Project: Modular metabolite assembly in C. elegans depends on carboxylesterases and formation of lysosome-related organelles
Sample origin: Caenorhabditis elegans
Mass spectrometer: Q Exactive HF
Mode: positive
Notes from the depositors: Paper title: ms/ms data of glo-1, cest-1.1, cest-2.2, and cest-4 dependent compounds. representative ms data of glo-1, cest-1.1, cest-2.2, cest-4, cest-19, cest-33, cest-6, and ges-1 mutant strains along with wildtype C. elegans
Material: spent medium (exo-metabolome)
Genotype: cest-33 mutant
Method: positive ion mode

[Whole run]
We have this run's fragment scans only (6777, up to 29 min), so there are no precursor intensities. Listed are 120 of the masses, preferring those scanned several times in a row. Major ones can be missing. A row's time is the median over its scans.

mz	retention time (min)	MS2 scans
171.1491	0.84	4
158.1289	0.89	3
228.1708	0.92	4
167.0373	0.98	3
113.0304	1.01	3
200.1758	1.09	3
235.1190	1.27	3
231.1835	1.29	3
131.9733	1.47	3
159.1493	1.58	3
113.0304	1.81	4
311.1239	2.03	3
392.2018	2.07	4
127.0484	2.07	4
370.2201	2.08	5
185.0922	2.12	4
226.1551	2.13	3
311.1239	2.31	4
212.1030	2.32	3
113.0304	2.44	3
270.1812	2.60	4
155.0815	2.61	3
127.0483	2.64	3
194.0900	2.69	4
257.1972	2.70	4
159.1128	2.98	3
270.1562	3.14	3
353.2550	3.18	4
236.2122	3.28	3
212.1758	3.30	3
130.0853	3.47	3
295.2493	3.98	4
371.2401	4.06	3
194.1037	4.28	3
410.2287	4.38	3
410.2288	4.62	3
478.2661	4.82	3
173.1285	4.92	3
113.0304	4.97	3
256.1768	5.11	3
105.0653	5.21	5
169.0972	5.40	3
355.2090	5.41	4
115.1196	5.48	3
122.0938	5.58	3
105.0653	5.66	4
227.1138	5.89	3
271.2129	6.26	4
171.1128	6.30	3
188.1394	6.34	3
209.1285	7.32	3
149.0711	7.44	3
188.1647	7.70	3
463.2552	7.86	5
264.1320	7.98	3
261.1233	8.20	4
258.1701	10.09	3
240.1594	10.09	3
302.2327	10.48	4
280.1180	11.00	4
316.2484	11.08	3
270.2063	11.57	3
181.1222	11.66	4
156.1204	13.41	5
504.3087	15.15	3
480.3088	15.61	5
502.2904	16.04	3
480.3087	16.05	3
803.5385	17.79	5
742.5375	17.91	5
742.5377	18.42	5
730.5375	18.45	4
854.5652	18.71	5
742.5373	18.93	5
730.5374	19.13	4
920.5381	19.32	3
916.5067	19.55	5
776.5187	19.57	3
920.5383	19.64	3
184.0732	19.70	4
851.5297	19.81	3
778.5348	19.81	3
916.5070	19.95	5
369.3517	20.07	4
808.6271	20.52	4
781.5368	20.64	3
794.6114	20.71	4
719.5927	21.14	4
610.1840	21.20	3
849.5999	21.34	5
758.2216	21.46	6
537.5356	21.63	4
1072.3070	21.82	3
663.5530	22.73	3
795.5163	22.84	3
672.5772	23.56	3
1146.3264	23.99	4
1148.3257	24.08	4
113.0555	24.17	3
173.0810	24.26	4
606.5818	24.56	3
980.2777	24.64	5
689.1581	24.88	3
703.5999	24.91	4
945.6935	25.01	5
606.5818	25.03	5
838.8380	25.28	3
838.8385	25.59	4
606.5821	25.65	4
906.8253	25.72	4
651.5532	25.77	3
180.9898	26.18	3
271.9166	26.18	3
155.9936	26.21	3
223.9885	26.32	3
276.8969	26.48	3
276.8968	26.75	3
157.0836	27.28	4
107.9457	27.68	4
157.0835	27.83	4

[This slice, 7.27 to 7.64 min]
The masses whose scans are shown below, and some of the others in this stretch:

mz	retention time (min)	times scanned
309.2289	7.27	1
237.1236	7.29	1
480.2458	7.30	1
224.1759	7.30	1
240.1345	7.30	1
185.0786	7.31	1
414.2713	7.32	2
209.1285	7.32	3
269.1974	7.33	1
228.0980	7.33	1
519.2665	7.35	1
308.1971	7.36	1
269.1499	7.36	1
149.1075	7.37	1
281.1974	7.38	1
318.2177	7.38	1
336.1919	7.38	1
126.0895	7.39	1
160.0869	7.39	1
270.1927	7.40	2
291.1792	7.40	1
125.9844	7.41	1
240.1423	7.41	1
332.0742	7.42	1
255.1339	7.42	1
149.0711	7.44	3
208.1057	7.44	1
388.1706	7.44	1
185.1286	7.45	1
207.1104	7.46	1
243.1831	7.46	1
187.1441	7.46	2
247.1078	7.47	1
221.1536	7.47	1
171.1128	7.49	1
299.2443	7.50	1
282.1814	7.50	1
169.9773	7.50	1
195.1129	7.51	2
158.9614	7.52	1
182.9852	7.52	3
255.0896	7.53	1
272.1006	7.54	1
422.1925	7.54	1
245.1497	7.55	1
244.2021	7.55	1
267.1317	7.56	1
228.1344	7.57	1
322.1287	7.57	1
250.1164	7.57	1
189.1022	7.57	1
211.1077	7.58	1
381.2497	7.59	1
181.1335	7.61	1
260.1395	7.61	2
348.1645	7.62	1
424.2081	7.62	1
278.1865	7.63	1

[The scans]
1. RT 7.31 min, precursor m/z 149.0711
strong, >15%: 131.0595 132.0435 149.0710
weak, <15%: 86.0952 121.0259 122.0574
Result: C8H9N2O+; most likely C8H8N2O as [M+H]+. No structure assigned. Estimated probability 0.78.
Peaks: 149.0710 precursor | 132.0435 C8H6NO+ (NH3 lost) | 131.0595 C8H7N2+ (H2O lost)

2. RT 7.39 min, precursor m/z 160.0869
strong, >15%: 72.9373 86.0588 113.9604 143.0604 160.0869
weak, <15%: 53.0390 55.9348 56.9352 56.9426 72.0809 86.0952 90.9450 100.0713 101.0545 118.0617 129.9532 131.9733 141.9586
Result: C9H10N3+; most likely C9H9N3 as [M+H]+. No structure assigned.

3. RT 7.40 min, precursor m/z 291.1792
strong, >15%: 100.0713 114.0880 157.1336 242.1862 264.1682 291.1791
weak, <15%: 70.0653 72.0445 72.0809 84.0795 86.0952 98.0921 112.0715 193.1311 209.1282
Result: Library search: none. No formula scored well. Mass differences fit HCN to 264.1682. Fragments with one fitting formula: 70.0653 C4H8N+.

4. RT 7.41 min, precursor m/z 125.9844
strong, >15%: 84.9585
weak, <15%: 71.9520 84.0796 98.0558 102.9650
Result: Reads as calcium adduct ion (CaC3H4NO2+). Estimated probability 0.89.

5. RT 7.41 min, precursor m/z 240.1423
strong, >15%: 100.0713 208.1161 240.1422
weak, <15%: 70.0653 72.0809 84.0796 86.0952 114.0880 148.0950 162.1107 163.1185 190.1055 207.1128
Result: Tentative composition C12H19N2O3+. The selected precursor is its M+1 isotope peak.

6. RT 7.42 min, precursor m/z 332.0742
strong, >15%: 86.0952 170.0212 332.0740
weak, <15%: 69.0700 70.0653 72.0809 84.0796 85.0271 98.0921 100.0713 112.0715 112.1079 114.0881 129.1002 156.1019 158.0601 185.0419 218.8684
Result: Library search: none. No formula scored well. Mass differences fit C6H10O5 to 170.0212. Fragments with one fitting formula: 72.0809 C4H10N+, 70.0653 C4H8N+, 69.0700 C5H9+. Often a marker: 70.0653 (proline immonium); isomers are possible.

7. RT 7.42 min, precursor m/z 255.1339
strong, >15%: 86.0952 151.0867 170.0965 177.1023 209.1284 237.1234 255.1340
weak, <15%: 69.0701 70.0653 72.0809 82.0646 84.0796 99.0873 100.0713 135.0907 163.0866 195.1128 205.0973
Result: C12H19N2O4+; most likely C12H18N2O4 as [M+H]+. No structure assigned. Estimated probability 0.79. Class: Carboxylic acids and derivatives.
Peaks: 255.1340 precursor | 237.1234 C12H17N2O3+ (H2O lost) | 209.1284 C11H17N2O2+ (CH2O2 lost) | 205.0973 C11H13N2O2+ | 195.1128 C10H15N2O2+ (C2H4O2 lost) | 177.1023 C10H13N2O+ (C2H6O3 lost) | 163.0866 C9H11N2O+ (C3H8O3 lost) | 151.0867 C8H11N2O+ | 135.0907 C8H11N2+ | 86.0952 C5H12N+ | 84.0796 C5H10N+ | 82.0646 C5H8N+ | 72.0809 C4H10N+ | 70.0653 C4H8N+ | 69.0701 C5H9+

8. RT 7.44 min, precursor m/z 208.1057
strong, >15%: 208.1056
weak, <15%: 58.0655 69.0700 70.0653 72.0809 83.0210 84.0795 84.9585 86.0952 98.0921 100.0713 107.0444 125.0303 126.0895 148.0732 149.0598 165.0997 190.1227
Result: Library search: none. No formula scored well. Mass differences fit HNCO to 165.0997. Fragments with one fitting formula: 72.0809 C4H10N+, 70.0653 C4H8N+, 69.0700 C5H9+.

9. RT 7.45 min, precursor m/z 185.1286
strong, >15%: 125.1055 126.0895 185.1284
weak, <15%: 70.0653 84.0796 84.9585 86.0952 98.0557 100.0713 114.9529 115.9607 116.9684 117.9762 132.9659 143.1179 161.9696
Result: The ion is C9H17N2O2+. Some main peaks are unassigned, so the spectrum may be mixed.

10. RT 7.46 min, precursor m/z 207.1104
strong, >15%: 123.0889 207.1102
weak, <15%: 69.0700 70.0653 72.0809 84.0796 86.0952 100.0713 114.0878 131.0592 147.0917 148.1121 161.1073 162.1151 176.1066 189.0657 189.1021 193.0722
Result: Tentative composition C9H16N2NaO2+. This ion alone may not settle the call.

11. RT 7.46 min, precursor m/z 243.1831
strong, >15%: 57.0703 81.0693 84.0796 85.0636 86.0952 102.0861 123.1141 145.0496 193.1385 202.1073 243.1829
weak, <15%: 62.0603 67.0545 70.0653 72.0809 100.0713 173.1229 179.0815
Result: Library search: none. No formula scored well. Fragments with one fitting formula: 81.0693 C6H9+, 72.0809 C4H10N+, 70.0653 C4H8N+, 67.0545 C5H7+.

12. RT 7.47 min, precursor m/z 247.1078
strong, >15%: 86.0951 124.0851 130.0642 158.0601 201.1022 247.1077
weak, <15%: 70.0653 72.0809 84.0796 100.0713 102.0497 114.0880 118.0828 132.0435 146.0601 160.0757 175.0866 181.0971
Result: C13H15N2O3+; most likely C13H14N2O3 as [M+H]+. No structure assigned. Estimated probability 0.92. Class: Carboxylic acids and derivatives.
Ranked candidates for C13H14N2O3 [M+H]+: CC1NC(C(=O)O)CC12C(=O)Nc1ccccc12 (in silico) (10%) | CC1NC(C)C2(OC1=O)C(=O)Nc1ccccc12 (in silico) (3%) | something else (87%)
Peaks: 247.1077 precursor | 201.1022 C12H13N2O+ (CH2O2 lost) | 181.0971 C9H13N2O2+ (C4H2O lost) | 175.0866 C10H11N2O+ (C3H4O2 lost) | 160.0757 C10H10NO+ (C3H5NO2 lost) | 158.0601 C10H8NO+ (C3H7NO2 lost) | 146.0601 C9H8NO+ | 132.0435 C8H6NO+ | 130.0642 C9H8N+ | 84.0796 C5H10N+ | 72.0809 C4H10N+ | 70.0653 C4H8N+

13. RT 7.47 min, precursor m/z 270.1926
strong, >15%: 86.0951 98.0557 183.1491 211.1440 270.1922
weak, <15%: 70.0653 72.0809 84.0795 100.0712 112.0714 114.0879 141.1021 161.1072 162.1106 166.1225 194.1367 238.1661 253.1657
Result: Tentatively cyclo(L-Leu-Arg), CC(C)CC1NC(=O)C(CCCNC(=N)N)NC1=O or a related isomer (C12H23N5O2, [M+H]+). Estimated probability 0.52. Class: Carboxylic acids and derivatives.
Ranked candidates for C12H23N5O2 [M+H]+: cyclo(L-Leu-Arg), CC(C)CC1NC(=O)C(CCCNC(=N)N)NC1=O (44%) | CCC(C)C1NC(=O)C(CCCNC(=N)N)NC1=O (in silico) (7%) | something else (49%)
Peaks: 270.1922 precursor | 253.1657 C12H21N4O2+ (NH3 lost) | 238.1661 C11H20N5O+ (CH4O lost) | 211.1440 C11H19N2O2+ (CH5N3 lost) | 183.1491 C10H19N2O+ (C2H5N3O lost) | 166.1225 C10H16NO+ | 161.1072 C10H13N2+ | 141.1021 C7H13N2O+ | 84.0795 C5H10N+ | 72.0809 C4H10N+ | 70.0653 C4H8N+

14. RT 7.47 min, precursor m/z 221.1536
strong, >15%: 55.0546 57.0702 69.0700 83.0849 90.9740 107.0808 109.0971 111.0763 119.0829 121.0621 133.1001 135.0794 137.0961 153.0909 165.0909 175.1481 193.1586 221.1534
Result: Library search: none. No formula scored well. Mass differences fit CO to 193.1586, CH2O2 to 175.1481, C4H8 to 165.0909, C5H8 to 153.0909. Fragments with one fitting formula: 153.0909 C9H13O2+, 137.0961 C9H13O+, 83.0849 C6H11+, 69.0700 C5H9+.

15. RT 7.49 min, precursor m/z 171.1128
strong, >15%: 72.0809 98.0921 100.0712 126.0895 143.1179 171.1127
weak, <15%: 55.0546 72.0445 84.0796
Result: C8H15N2O2+; most likely C8H14N2O2 as [M+H]+. No structure assigned. Estimated probability 0.90. Class: Carboxylic acids and derivatives.
Ranked candidates for C8H14N2O2 [M+H]+: 2-methyl-5-propan-2-yl-2,5-dihydropyrazine-3,6-diol, CC1N=C(O)C(C(C)C)N=C1O (42%) | 3-methyl-6-propylpiperazine-2,5-dione, CCCC1NC(=O)C(C)NC1=O (7%) | 2-(2-hydroxyethyl)-4-propyl-1,4-dihydroimidazol-5-one, CCCC1N=C(CCO)NC1=O (3%) | something else (48%)
Peaks: 171.1127 precursor | 143.1179 C7H15N2O+ (CO lost) | 72.0809 C4H10N+ (C4H5NO2 lost) | 72.0445 C3H6NO+ (C5H9NO lost) | 55.0546 C4H7+

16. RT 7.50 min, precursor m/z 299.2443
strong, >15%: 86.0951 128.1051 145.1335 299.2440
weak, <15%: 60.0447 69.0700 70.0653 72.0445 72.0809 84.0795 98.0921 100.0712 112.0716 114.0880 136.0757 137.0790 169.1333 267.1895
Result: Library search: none. No formula scored well. Fragments with one fitting formula: 72.0809 C4H10N+, 72.0445 C3H6NO+, 70.0653 C4H8N+, 69.0700 C5H9+.

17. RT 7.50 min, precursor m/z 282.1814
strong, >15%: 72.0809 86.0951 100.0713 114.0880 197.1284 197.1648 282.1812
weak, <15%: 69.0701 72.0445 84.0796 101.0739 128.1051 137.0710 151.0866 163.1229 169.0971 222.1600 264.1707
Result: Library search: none. No formula scored well. Mass differences fit H2O to 264.1707. Fragments with one fitting formula: 72.0809 C4H10N+, 72.0445 C3H6NO+, 69.0701 C5H9+.

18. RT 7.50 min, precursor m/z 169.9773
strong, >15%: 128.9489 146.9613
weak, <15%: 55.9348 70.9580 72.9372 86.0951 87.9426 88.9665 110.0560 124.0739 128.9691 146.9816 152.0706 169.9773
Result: Reads as inorganic or metal-containing ion. Estimated probability 0.80.

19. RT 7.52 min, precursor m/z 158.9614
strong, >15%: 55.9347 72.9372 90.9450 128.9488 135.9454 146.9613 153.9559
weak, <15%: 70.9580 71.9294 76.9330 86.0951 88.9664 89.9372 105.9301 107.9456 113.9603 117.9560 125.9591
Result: Reads as salt cluster ion. Estimated probability 0.80.

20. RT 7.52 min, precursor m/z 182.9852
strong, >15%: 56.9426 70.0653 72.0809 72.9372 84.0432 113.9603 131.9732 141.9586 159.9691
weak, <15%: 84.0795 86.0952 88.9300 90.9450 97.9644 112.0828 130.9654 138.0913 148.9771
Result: Reads as inorganic or metal-containing ion. Estimated probability 0.80.

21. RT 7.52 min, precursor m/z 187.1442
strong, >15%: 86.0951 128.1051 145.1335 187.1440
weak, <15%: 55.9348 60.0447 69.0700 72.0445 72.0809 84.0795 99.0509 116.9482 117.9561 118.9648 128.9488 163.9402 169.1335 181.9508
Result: C9H18N2O2, seen as [M+H]+; assigned to N-(5-acetamidopentyl)acetamide, CC(=O)NCCCCCNC(C)=O. Estimated probability 0.94. Class: Carboxylic acids and derivatives.
Ranked candidates for C9H18N2O2 [M+H]+: N-(5-acetamidopentyl)acetamide, CC(=O)NCCCCCNC(C)=O (94%) | something else (6%)
Peaks: 187.1440 precursor | 169.1335 C9H17N2O+ (H2O lost) | 145.1335 C7H17N2O+ (C2H2O lost) | 86.0951 C5H12N+ | 84.0795 C5H10N+ | 72.0809 C4H10N+ | 72.0445 C3H6NO+ | 69.0700 C5H9+ | 60.0447 C2H6NO+

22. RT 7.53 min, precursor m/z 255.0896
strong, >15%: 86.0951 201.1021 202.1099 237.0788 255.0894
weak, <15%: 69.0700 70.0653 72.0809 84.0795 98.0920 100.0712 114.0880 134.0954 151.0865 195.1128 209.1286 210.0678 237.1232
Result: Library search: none. No formula scored well. Mass differences fit H2O to 237.0788. Fragments with one fitting formula: 151.0865 C8H11N2O+, 72.0809 C4H10N+, 70.0653 C4H8N+, 69.0700 C5H9+. Often a marker: 70.0653 (proline immonium); isomers are possible.

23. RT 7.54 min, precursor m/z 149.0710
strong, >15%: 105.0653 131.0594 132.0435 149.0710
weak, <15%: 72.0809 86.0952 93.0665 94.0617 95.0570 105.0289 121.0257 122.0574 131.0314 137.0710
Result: C8H9N2O+; most likely C8H8N2O as [M+H]+. No structure assigned. Estimated probability 0.77.
Peaks: 149.0710 precursor | 132.0435 C8H6NO+ (NH3 lost) | 131.0594 C8H7N2+ (H2O lost)

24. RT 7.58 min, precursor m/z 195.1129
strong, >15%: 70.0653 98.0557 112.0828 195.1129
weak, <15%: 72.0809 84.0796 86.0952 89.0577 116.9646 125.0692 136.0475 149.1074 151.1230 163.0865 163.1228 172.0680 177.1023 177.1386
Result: C10H15N2O2+; most likely C10H14N2O2 as [M+H]+. No structure assigned. A better scan would help confirm this. Estimated probability 0.84.
Ranked candidates for C10H14N2O2 [M+H]+: O=C1C2CCCN2C(=O)C2CCCN12 (46%) | something else (54%)
Peaks: 195.1129 precursor | 151.1230 C9H15N2+ (CO2 lost) | 86.0952 C5H12N+ | 84.0796 C5H10N+ | 72.0809 C4H10N+ | 70.0653 C4H8N+

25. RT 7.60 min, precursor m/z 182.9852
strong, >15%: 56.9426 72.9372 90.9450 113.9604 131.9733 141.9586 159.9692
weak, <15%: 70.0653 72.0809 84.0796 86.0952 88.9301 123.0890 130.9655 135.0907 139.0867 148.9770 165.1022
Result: Reads as inorganic or metal-containing ion. Estimated probability 0.80.

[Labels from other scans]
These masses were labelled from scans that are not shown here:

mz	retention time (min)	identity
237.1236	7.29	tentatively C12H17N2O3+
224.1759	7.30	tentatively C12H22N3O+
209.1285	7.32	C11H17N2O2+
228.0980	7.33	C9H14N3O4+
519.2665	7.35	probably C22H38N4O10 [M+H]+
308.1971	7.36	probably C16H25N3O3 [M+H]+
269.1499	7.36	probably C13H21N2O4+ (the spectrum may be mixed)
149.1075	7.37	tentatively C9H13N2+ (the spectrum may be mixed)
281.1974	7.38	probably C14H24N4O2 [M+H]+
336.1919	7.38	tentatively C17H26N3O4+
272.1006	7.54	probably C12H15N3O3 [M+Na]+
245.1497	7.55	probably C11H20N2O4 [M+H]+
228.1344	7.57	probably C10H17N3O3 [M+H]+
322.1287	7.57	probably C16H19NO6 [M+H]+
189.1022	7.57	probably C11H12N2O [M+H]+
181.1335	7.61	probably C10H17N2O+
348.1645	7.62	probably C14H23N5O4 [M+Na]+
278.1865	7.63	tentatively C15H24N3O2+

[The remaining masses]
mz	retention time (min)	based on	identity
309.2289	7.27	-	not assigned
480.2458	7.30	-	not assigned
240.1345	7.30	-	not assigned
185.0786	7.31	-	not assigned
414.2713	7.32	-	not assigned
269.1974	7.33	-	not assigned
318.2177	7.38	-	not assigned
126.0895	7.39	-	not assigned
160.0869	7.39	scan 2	probably C9H9N3 [M+H]+
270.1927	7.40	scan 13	tentatively cyclo(L-Leu-Arg) or an isomer, C12H23N5O2 [M+H]+
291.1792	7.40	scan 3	not assigned
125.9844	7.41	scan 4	probably a calcium adduct ion
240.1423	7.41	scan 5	perhaps an isotope peak of C12H19N2O3+
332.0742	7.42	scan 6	not assigned
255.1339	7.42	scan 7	probably C12H18N2O4 [M+H]+
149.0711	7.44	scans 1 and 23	probably C8H8N2O [M+H]+
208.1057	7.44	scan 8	not assigned
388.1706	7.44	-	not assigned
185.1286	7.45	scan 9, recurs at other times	probably C9H17N2O2+ (the spectrum may be mixed) (perhaps background, or a peak's tail)
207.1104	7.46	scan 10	tentatively C9H16N2NaO2+
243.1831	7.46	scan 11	not assigned
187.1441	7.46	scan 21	N-(5-acetamidopentyl)acetamide, C9H18N2O2 [M+H]+
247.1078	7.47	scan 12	probably C13H14N2O3 [M+H]+
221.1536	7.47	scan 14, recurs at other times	not assigned (perhaps background, or a peak's tail)
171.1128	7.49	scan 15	probably C8H14N2O2 [M+H]+
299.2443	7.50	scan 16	not assigned
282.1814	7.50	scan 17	not assigned
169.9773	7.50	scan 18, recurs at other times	probably an inorganic or metal-containing ion (perhaps background, or a peak's tail)
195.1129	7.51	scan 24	probably C10H14N2O2 [M+H]+
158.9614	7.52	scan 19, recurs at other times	probably a salt cluster ion (perhaps background, or a peak's tail)
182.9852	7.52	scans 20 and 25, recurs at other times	probably an inorganic or metal-containing ion (perhaps background, or a peak's tail)
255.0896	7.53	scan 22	not assigned
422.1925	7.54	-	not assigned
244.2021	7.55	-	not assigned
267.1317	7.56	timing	probably [M+Na]+ of the molecule that gives 245.1497 (C11H20N2O4)
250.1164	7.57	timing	probably [M+Na]+ of the molecule that gives 228.1344 (C10H17N3O3)
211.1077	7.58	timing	probably [M+H-NH3]+ of the molecule that gives 228.1344 (C10H17N3O3)
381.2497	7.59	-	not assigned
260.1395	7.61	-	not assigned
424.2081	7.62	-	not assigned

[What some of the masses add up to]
- At 7.55 min, 2 masses probably come from one molecule, C11H20N2O4: 245.1497 [M+H]+ and 267.1317 [M+Na]+.
- At 7.57 min, 3 masses probably come from one molecule, C10H17N3O3: 228.1344 [M+H]+, 250.1164 [M+Na]+ and 211.1077 [M+H-NH3]+.